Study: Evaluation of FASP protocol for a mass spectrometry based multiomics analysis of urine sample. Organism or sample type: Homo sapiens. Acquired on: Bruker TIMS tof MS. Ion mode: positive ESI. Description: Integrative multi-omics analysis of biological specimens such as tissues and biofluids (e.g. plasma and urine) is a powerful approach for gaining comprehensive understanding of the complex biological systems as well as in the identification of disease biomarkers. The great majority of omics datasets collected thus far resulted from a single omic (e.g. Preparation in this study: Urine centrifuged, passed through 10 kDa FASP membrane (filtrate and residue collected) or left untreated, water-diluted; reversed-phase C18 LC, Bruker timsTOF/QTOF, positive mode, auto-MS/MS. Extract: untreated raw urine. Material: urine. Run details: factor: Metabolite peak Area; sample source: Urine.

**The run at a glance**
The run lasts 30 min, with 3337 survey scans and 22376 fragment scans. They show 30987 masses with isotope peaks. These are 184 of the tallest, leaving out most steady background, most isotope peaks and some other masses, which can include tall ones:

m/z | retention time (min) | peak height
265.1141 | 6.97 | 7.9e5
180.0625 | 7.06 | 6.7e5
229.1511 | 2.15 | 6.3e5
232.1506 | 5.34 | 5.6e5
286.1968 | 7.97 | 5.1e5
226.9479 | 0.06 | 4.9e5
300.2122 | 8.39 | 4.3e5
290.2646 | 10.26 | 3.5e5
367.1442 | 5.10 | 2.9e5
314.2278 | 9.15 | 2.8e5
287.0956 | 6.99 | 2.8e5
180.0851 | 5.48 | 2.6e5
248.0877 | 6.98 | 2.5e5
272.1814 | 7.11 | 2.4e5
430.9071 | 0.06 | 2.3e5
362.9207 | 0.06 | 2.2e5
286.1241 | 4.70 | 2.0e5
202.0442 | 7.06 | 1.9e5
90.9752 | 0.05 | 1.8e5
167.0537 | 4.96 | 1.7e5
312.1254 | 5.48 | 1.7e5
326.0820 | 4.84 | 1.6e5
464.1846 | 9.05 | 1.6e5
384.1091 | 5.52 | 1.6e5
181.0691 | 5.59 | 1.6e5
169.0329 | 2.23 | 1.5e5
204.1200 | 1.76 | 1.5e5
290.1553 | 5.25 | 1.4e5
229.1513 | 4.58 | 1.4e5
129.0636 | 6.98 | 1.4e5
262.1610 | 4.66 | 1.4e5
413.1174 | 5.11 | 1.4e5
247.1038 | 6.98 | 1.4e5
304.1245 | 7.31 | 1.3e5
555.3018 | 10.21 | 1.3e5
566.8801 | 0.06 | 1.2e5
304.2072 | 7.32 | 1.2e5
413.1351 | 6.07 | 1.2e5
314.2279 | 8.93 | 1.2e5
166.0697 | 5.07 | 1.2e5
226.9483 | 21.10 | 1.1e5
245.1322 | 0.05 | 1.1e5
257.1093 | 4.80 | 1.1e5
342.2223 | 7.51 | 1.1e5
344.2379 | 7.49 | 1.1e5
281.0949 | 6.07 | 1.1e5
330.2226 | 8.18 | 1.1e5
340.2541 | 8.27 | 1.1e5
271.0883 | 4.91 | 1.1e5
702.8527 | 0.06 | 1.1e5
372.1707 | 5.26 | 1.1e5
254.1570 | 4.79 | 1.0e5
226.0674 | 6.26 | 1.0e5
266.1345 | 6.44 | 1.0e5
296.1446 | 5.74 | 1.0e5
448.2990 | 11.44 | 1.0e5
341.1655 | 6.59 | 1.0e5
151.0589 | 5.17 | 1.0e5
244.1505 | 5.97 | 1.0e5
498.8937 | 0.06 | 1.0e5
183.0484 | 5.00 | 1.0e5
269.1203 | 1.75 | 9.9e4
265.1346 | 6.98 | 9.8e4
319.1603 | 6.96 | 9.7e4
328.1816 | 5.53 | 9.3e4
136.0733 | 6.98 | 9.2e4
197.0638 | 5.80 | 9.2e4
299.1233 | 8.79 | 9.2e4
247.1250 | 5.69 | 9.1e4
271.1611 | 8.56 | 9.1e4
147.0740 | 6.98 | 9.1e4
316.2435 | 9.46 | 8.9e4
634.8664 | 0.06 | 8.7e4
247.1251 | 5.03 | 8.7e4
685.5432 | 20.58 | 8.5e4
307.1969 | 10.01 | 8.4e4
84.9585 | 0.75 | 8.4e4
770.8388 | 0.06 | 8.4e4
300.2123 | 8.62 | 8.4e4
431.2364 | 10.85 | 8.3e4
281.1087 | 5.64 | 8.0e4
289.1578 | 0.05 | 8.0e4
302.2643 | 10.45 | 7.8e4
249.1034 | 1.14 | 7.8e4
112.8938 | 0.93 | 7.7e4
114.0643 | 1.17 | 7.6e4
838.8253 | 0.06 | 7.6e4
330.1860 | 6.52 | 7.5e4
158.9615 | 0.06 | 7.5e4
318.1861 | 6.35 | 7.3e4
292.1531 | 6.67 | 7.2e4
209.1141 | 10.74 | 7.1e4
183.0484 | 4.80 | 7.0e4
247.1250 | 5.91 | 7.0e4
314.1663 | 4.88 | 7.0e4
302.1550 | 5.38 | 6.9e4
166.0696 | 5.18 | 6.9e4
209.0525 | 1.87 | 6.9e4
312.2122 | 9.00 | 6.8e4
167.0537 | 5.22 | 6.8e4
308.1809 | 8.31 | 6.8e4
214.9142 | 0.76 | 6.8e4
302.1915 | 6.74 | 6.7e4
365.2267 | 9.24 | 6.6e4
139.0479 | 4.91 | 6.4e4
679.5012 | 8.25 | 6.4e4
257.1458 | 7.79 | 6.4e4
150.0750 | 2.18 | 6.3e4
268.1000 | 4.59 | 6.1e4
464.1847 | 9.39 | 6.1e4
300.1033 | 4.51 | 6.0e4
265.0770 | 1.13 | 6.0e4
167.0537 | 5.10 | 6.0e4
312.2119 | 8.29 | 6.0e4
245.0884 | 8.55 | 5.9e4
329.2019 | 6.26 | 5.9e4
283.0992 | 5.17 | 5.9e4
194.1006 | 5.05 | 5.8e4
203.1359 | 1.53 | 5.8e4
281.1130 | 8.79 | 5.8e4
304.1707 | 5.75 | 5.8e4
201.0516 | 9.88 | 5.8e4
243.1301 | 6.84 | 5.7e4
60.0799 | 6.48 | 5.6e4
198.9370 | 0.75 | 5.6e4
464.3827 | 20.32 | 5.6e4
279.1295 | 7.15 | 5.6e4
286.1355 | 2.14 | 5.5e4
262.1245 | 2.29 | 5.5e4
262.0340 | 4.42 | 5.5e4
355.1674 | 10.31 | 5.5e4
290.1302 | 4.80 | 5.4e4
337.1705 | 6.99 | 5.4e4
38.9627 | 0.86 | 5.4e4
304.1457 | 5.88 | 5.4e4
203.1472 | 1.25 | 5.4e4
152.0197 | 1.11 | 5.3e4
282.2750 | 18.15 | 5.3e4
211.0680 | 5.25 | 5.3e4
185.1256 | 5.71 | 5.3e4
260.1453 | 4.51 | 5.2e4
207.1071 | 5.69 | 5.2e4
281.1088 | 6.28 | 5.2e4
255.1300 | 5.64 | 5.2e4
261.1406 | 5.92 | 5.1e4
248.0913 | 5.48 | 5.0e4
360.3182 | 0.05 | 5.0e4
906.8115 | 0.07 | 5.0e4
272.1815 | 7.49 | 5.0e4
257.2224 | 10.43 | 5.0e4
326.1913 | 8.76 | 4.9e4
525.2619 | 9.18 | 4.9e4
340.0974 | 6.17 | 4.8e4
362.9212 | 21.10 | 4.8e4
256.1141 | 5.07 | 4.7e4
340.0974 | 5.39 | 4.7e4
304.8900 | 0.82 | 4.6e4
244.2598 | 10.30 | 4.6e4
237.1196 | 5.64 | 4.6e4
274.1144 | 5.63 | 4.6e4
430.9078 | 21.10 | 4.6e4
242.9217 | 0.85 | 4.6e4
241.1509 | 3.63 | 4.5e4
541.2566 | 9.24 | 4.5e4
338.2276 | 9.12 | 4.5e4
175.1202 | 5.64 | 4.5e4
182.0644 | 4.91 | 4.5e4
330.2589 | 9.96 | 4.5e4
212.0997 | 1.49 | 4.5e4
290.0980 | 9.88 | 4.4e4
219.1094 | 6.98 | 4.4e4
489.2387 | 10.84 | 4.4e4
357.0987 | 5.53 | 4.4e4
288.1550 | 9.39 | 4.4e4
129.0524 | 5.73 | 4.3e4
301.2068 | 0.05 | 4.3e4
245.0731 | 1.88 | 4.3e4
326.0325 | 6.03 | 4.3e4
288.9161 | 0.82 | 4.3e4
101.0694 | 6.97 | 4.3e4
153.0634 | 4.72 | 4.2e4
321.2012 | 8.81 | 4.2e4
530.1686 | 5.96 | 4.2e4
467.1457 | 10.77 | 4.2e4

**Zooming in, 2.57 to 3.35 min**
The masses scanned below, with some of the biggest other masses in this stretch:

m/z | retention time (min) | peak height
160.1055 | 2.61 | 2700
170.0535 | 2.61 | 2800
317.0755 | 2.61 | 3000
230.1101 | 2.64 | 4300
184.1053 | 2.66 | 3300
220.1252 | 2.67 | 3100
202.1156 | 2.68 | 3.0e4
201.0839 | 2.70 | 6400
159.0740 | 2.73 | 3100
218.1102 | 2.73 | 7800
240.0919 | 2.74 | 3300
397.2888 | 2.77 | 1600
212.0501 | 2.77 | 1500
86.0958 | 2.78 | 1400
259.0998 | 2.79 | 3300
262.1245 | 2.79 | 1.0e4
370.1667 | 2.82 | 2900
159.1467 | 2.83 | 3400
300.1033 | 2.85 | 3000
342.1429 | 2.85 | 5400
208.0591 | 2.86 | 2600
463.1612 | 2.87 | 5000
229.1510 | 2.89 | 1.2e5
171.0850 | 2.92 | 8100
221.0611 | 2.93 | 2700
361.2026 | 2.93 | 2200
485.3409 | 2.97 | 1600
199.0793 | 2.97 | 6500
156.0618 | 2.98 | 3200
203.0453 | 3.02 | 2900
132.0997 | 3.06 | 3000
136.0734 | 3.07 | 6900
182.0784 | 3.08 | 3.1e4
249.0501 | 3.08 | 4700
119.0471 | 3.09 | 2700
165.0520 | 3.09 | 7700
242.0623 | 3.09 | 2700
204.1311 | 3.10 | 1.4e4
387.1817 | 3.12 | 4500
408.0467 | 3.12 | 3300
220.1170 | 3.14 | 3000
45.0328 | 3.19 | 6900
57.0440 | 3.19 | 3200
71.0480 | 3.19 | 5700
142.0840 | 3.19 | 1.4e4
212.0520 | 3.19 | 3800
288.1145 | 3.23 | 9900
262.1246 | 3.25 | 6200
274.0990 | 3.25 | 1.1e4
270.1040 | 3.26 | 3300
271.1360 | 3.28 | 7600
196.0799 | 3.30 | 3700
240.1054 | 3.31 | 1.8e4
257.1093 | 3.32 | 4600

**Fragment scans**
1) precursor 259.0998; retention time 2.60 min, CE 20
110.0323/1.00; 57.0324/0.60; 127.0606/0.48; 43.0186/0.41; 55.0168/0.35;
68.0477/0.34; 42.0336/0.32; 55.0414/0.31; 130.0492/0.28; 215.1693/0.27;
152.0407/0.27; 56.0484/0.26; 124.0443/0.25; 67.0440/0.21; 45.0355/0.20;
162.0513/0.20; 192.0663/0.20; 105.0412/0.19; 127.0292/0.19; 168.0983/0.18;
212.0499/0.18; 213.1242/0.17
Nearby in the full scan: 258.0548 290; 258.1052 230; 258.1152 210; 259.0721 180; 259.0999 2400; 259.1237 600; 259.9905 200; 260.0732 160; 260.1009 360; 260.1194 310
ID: [M+H]+ of C9H14N4O5; best candidate, uncertain: Acadesine, NC(=O)c1ncn(C2OC(CO)C(O)C2O)c1N. This scan alone may not settle the call. Confidence 0.56.
Chance of each structure for C9H14N4O5 [M+H]+:
  Acadesine, NC(=O)c1ncn(C2OC(CO)C(O)C2O)c1N: 0.56
  NC(=O)c1c(N)ncn1C1OC(CO)C(O)C1O: 0.03
  something else: 0.41
Fragment ions:
  42.0336 C2H4N+
  43.0186 C2H3O+
  55.0168 C3H3O+
  56.0484 C3H6N+
  57.0324 C3H5O+
  68.0477 C4H6N+
  127.0606 C4H7N4O+
  130.0492 C5H8NO3+
  162.0513 C4H8N3O4+

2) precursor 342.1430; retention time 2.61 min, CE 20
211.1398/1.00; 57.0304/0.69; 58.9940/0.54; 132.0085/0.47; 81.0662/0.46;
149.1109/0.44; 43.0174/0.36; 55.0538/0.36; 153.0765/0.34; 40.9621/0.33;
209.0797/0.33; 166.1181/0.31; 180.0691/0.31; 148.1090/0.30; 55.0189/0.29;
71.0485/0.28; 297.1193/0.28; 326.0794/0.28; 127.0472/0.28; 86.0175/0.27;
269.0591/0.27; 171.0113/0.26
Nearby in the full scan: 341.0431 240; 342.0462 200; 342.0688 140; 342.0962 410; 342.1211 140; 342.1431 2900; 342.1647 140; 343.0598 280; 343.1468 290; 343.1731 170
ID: Fragments with one fitting formula: 55.0538 C4H7+, 55.0189 C3H3O+, 43.0174 C2H3O+. No formula scored well. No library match.

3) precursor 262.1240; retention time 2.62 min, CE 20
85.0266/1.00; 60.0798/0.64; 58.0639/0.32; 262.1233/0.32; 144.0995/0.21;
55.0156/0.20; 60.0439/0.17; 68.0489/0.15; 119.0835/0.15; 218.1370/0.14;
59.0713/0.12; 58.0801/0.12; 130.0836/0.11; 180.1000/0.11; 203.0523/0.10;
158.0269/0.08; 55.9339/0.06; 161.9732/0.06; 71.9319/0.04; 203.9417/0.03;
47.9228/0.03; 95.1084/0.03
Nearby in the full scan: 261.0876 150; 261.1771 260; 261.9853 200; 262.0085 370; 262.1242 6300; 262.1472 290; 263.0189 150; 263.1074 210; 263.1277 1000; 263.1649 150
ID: Tentative composition C11H20NO6+. This scan alone may not settle the call. Confidence 0.88.
Fragment ions:
  58.0639 C3H8N+
  60.0439 C2H6NO+
  60.0798 C3H10N+
  68.0489 C4H6N+
  85.0266 C4H5O2+
  119.0835 C9H11+
  144.0995 C7H14NO2+
  180.1000 C10H14NO2+
  203.0523 C8H11O6+
  218.1370 C10H20NO4+

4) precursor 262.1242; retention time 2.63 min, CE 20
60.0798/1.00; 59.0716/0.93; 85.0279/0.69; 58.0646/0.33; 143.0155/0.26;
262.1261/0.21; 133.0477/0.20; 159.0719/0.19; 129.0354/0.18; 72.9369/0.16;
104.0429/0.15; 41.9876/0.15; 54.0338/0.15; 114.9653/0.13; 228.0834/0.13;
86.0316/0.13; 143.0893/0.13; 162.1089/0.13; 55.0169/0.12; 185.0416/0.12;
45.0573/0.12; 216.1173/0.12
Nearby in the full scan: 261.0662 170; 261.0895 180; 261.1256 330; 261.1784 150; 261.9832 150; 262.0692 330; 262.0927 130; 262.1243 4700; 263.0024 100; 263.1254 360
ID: Tentative composition C11H20NO6+. This scan alone may not settle the call. Confidence 0.88.
Fragment ions:
  54.0338 C3H4N+
  55.0169 C3H3O+
  58.0646 C3H8N+
  60.0798 C3H10N+
  85.0279 C4H5O2+
  133.0477 C5H9O4+
  185.0416 C8H9O5+
  228.0834 C10H14NO5+
  262.1261 C11H20NO6+ precursor

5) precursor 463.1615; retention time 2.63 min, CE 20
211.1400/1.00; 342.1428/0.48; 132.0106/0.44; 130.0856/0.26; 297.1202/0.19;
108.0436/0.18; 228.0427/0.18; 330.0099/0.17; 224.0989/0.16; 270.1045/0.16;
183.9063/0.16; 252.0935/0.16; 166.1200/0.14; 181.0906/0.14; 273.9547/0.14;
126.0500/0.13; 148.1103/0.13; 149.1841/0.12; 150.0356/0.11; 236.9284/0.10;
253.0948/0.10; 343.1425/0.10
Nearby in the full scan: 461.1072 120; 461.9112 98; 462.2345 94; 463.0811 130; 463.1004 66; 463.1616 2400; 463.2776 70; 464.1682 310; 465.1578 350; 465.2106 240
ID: Formula candidates: C21H27N4O6S+, score 0.11. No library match.

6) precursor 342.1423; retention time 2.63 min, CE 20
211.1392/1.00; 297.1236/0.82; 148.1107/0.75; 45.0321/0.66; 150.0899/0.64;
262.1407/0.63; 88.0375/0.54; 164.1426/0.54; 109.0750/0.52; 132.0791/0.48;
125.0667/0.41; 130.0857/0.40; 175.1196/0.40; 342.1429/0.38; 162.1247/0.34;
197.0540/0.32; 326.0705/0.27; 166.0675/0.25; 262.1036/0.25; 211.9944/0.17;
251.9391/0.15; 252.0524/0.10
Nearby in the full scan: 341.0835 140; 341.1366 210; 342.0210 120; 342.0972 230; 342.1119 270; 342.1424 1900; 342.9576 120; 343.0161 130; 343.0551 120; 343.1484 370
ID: Losses from the precursor: CH3NO to 297.1236. Fragments with one fitting formula: 88.0375 C3H6NO2+, 45.0321 C2H5O+. No formula scored well. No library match.

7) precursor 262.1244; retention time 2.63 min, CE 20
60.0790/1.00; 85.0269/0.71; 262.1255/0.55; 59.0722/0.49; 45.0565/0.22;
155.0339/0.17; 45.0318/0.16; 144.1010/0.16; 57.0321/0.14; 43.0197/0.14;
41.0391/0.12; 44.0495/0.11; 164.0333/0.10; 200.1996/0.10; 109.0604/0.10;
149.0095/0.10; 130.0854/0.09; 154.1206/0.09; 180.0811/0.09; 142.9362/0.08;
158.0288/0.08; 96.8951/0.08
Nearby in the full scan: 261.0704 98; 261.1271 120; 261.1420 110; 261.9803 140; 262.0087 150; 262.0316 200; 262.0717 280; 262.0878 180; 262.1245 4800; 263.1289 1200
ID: Tentative composition C11H20NO6+. This scan alone may not settle the call. Confidence 0.88.
Fragment ions:
  41.0391 C3H5+
  44.0495 C2H6N+
  45.0318 C2H5O+
  57.0321 C3H5O+
  60.0790 C3H10N+
  85.0269 C4H5O2+
  130.0854 C6H12NO2+
  144.1010 C7H14NO2+
  154.1206 C9H16NO+
  164.0333 C8H6NO3+
  262.1255 C11H20NO6+ precursor

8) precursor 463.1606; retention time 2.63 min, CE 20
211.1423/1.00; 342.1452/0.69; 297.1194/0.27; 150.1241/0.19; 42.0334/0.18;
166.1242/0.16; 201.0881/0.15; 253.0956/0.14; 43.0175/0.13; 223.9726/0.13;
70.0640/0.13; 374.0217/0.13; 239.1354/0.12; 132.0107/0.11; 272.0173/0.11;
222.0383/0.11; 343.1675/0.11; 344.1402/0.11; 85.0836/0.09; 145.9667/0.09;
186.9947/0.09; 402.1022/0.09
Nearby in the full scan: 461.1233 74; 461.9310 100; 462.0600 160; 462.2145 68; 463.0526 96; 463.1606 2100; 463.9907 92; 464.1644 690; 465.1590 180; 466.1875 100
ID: Fragments with one fitting formula: 70.0640 C4H8N+, 43.0175 C2H3O+, 42.0334 C2H4N+. Formula candidates: C21H27N4O6S+, score 0.10. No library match.

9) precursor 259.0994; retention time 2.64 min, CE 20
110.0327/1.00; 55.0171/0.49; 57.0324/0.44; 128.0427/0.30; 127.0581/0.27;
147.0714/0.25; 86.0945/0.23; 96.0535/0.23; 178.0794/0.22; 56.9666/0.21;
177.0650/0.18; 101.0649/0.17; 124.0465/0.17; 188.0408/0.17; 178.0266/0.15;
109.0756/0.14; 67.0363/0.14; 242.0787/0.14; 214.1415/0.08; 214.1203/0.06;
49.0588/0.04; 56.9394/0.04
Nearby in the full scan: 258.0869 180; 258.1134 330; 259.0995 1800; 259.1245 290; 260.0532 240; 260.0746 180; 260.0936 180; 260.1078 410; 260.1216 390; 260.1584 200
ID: [M+H]+ of C9H14N4O5; best candidate, uncertain: Acadesine, NC(=O)c1ncn(C2OC(CO)C(O)C2O)c1N. This scan alone may not settle the call. Confidence 0.55.
Chance of each structure for C9H14N4O5 [M+H]+:
  Acadesine, NC(=O)c1ncn(C2OC(CO)C(O)C2O)c1N: 0.55
  NC(=O)c1c(N)ncn1C1OC(CO)C(O)C1O: 0.03
  something else: 0.42
Fragment ions:
  55.0171 C3H3O+
  57.0324 C3H5O+
  86.0945 C5H12N+
  96.0535 C4H6N3+
  109.0756 C6H9N2+
  110.0327 C4H4N3O+
  178.0794 C5H12N3O4+
  242.0787 C9H12N3O5+

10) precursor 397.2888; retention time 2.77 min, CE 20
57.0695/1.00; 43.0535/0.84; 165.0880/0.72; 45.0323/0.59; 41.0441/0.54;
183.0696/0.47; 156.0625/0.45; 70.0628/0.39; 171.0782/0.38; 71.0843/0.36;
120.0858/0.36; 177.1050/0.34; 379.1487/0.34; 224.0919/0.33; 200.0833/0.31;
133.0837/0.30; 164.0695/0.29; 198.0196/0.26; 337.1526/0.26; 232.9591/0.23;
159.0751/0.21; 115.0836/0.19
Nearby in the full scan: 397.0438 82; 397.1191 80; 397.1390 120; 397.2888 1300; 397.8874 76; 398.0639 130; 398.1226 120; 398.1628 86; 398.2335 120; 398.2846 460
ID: Fragments with one fitting formula: 71.0843 C5H11+, 57.0695 C4H9+, 45.0323 C2H5O+, 43.0535 C3H7+. No formula scored well. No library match.

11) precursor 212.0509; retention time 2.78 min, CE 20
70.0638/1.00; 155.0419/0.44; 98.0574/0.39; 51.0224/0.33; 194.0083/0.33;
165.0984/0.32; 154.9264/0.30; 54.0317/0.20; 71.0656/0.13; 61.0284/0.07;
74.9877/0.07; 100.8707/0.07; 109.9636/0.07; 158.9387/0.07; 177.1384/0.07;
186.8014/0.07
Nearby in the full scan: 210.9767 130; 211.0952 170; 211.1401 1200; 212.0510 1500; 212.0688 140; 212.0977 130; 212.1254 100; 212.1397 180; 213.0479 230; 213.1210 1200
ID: Composition C7H11NNaO5+; not identified further. Confidence 0.92. Class: Carboxylic acids and derivatives. This ion alone may not settle the call.
Fragment ions:
  51.0224 C4H3+
  61.0284 C2H5O2+
  70.0638 C4H8N+
  98.0574 C3H9NNaO+

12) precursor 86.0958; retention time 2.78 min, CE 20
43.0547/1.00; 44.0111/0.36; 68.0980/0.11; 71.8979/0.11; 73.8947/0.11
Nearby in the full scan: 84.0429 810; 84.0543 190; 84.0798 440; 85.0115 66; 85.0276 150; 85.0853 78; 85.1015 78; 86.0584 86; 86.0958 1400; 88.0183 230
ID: Composition C5H12N+; not identified further. Confidence 0.95.
Fragment ions:
  43.0547 C3H7+

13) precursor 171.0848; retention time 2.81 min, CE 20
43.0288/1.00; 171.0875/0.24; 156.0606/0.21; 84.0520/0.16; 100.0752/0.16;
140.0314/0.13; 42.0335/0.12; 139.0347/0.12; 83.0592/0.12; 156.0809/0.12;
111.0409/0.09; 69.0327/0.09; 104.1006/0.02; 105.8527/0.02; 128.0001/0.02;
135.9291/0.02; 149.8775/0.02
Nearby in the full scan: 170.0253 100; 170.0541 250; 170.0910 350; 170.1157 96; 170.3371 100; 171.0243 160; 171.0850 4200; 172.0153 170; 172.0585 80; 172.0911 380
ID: Composition C6H11N4O2+; not identified further. Confidence 0.99.
Fragment ions:
  42.0335 C2H4N+
  69.0327 C4H5O+
  83.0592 C4H7N2+
  100.0752 C5H10NO+
  171.0875 C6H11N4O2+ precursor

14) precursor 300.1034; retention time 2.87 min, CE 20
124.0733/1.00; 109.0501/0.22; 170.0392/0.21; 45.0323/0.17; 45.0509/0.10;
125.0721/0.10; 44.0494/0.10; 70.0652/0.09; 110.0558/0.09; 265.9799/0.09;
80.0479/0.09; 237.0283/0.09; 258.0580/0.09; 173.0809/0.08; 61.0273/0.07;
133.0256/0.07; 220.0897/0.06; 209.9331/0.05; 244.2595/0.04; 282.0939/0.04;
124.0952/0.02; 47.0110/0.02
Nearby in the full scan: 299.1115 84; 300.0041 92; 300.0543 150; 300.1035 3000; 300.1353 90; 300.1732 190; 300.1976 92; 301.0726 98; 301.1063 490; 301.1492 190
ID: Tentative composition C13H18NO7+. This scan alone may not settle the call. Confidence 0.72.
Fragment ions:
  44.0494 C2H6N+
  45.0323 C2H5O+
  61.0273 C2H5O2+
  70.0652 C4H8N+
  80.0479 C5H6N+
  109.0501 C3H9O4+
  124.0733 C7H10NO+
  173.0809 C8H13O4+
  258.0580 C10H12NO7+
  282.0939 C13H16NO6+

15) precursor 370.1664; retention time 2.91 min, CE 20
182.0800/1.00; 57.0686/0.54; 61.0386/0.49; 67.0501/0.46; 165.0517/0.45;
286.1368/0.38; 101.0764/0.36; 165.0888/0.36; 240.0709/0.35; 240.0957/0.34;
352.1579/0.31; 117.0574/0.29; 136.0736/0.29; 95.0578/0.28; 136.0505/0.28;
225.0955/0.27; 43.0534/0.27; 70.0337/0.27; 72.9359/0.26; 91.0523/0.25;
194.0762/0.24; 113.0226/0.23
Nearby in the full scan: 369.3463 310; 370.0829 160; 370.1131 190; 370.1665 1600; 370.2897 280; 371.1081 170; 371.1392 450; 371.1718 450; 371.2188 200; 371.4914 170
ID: Losses from the precursor: H2O to 352.1579. Fragments with one fitting formula: 57.0686 C4H9+, 43.0534 C3H7+. No formula scored well. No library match.

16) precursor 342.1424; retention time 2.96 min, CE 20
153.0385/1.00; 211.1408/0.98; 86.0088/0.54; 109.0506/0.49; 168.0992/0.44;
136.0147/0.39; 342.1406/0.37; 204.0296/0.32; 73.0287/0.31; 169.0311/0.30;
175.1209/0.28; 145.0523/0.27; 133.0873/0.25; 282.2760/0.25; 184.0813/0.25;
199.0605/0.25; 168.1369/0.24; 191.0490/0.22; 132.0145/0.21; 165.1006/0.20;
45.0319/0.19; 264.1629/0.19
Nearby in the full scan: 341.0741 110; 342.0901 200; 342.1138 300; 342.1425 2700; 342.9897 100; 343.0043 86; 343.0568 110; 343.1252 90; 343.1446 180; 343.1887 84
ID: Fragments with one fitting formula: 73.0287 C3H5O2+, 45.0319 C2H5O+. No formula scored well. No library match.

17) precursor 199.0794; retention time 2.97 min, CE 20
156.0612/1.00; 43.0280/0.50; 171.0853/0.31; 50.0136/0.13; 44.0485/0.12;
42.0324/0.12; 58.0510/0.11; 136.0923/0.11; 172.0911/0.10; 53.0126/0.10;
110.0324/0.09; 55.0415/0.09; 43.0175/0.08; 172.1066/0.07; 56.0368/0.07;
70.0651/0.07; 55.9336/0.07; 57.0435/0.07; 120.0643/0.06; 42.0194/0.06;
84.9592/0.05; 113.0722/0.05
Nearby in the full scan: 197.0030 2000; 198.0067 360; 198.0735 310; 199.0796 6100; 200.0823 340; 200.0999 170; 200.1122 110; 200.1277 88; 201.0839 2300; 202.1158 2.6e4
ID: Likely formula C7H10N4O3 ([M+H]+, ion C7H11N4O3+). Confidence 0.90.
Chance of each structure for C7H10N4O3 [M+H]+:
  N-(2-amino-4,6-dimethoxypyrimidin-5-yl)formamide, COc1nc(N)nc(OC)c1NC=O: 0.10
  6-Amino-5-(N-methylformylamino)-1-methyluracil, CN(C=O)c1c(N)n(C)c(=O)[nH]c1=O: 0.03
  something else: 0.87
Fragment ions:
  42.0324 C2H4N+
  43.0175 C2H3O+
  44.0485 C2H6N+
  53.0126 C2HN2+
  57.0435 C2H5N2+
  70.0651 C4H8N+
  110.0324 C4H4N3O+
  113.0722 C5H9N2O+
  171.0853 C6H11N4O2+

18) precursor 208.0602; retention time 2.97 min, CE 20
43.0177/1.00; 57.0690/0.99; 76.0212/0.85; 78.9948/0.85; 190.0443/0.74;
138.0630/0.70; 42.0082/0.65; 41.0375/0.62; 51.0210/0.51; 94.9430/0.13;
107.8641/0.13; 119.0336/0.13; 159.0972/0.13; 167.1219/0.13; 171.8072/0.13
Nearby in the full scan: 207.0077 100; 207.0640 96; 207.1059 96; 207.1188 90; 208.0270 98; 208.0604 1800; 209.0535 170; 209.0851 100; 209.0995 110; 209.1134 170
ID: Fragments with one fitting formula: 43.0177 C2H3O+, 41.0375 C3H5+. Formula candidates: C7H14NO4S+, score 0.12. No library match.

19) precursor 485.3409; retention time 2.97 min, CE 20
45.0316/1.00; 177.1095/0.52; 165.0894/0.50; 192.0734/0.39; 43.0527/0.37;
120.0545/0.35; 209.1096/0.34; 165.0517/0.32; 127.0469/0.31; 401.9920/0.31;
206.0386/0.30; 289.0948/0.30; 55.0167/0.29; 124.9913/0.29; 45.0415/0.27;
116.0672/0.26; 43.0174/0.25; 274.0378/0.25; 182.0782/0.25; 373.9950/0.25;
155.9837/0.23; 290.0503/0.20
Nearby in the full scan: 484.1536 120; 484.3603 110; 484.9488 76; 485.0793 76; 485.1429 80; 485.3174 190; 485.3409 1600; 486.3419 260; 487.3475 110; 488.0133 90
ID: Fragments with one fitting formula: 55.0167 C3H3O+, 45.0316 C2H5O+, 43.0527 C3H7+, 43.0174 C2H3O+. No formula scored well. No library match.

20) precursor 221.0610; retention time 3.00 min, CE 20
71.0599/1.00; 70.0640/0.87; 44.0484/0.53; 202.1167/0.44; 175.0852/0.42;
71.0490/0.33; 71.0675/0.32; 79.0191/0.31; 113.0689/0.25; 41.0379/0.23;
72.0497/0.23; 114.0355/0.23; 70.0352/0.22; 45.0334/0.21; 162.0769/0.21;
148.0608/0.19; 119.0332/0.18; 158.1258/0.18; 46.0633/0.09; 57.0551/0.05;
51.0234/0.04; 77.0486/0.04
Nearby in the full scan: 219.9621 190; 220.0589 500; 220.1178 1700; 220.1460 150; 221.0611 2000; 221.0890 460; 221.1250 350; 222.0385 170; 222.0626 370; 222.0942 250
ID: Tentative composition C7H10N4NaO3+. This ion alone may not settle the call. Confidence 0.71.
Fragment ions:
  41.0379 C3H5+
  44.0484 C2H6N+
  45.0334 C2H5O+
  46.0633 C2H8N+
  51.0234 C4H3+
  70.0640 C4H8N+
  71.0490 C4H7O+
  71.0599 C3H7N2+
  79.0191 C5H3O+

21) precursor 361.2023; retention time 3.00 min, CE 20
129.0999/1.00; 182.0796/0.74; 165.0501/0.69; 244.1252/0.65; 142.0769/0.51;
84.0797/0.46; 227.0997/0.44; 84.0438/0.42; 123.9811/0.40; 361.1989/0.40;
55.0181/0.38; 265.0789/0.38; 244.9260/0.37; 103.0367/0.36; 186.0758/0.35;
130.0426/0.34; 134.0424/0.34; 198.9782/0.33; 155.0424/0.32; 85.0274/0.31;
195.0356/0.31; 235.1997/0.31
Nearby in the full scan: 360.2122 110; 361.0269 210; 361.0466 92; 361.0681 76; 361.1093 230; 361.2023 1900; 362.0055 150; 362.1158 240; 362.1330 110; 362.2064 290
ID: Fragments with one fitting formula: 103.0367 C4H7O3+, 84.0797 C5H10N+, 55.0181 C3H3O+. No formula scored well. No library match.

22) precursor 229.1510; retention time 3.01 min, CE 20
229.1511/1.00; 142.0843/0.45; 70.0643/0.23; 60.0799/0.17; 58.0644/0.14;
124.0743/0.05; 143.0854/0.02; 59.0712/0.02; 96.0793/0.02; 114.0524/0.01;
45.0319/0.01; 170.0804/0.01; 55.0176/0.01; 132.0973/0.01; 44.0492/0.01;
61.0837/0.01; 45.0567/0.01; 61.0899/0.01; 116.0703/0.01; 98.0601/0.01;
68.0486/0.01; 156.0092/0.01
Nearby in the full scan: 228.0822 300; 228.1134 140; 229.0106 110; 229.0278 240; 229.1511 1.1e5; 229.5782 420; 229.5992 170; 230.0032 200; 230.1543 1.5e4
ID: Likely Tmap, CC(C(=O)N1CCCC1C(=O)[O-])[N+](C)(C)C (C11H21N2O3, [M]+). Confidence 0.70.
Chance of each structure for C11H20N2O3 [M]+:
  Tmap, CC(C(=O)N1CCCC1C(=O)[O-])[N+](C)(C)C: 0.70
  something else: 0.30
Fragment ions:
  58.0644 C3H8N+
  60.0799 C3H10N+ protonated trimethylamine
  70.0643 C4H8N+ pyrrolinium (proline/pyrrolidine immonium)
  124.0743 C7H10NO+
  142.0843 C7H12NO2+
  229.1511 C11H21N2O3+ precursor

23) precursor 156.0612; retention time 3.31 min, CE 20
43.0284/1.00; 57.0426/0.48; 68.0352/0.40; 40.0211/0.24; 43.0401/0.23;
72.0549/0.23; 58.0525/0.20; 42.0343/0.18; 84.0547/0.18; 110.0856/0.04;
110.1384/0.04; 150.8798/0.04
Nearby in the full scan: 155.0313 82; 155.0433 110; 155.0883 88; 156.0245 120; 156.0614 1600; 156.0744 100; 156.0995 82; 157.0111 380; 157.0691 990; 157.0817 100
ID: Fragments with one fitting formula: 42.0343 C2H4N+. No formula scored well. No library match.

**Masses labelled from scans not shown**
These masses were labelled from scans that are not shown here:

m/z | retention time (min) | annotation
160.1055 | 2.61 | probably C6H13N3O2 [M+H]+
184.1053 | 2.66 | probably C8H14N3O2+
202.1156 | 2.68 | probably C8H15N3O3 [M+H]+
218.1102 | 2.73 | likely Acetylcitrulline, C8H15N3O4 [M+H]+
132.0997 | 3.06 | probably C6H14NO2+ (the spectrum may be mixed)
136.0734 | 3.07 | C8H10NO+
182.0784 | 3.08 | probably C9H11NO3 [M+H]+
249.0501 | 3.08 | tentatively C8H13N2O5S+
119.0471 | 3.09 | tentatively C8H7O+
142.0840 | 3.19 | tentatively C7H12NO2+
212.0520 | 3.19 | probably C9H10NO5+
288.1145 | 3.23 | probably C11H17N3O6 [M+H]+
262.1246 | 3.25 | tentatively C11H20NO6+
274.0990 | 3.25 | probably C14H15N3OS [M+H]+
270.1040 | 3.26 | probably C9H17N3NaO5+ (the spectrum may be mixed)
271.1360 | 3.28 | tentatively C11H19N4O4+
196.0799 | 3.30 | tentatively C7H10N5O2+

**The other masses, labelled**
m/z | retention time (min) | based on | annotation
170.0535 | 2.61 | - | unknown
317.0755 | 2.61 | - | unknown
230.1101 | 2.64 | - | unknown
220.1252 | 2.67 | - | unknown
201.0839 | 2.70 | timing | probably [M+H-NH3]+ of the molecule that gives 218.1102 (likely Acetylcitrulline)
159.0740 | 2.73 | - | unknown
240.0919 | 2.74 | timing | probably [M+Na]+ of the molecule that gives 218.1102 (likely Acetylcitrulline)
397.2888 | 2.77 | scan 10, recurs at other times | unknown (perhaps background, or a peak's tail)
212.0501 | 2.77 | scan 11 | probably C7H11NNaO5+
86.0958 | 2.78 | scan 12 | C5H12N+
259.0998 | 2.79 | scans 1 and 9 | tentatively Acadesine, C9H14N4O5 [M+H]+
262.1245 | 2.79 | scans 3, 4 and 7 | tentatively C11H20NO6+
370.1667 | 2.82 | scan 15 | unknown
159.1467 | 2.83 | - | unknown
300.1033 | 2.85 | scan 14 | tentatively C13H18NO7+
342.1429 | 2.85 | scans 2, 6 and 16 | unknown
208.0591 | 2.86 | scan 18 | unknown
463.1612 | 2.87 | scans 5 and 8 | unknown
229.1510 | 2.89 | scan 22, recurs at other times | likely Tmap, C11H21N2O3 [M]+ (perhaps background, or a peak's tail)
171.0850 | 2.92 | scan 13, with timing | C6H11N4O2+, probably an in-source fragment of the molecule that gives 199.0793 (C7H10N4O3)
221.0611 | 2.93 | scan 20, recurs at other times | tentatively C7H10N4NaO3+ (perhaps background, or a peak's tail)
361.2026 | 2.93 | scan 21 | unknown
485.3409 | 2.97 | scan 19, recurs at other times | unknown (perhaps background, or a peak's tail)
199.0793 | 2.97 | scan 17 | probably C7H10N4O3 [M+H]+
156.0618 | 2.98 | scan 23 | unknown
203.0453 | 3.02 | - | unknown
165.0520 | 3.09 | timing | probably [M+H-NH3]+ of the molecule that gives 182.0784 (C9H11NO3)
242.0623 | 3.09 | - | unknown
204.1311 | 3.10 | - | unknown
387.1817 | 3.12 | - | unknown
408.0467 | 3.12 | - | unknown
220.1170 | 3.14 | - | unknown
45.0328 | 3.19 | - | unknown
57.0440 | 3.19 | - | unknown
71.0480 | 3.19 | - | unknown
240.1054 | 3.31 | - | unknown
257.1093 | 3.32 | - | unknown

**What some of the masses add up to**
- At 2.73 min, 3 masses probably come from one molecule, likely Acetylcitrulline (C8H15N3O4): 218.1102 [M+H]+, 240.0919 [M+Na]+ and 201.0839 [M+H-NH3]+.
- At 2.97 min, 2 masses probably come from one molecule, C7H10N4O3: 199.0793 [M+H]+ and 171.0850 fragment.
- At 3.08 min, 2 masses probably come from one molecule, C9H11NO3: 182.0784 [M+H]+ and 165.0520 [M+H-NH3]+.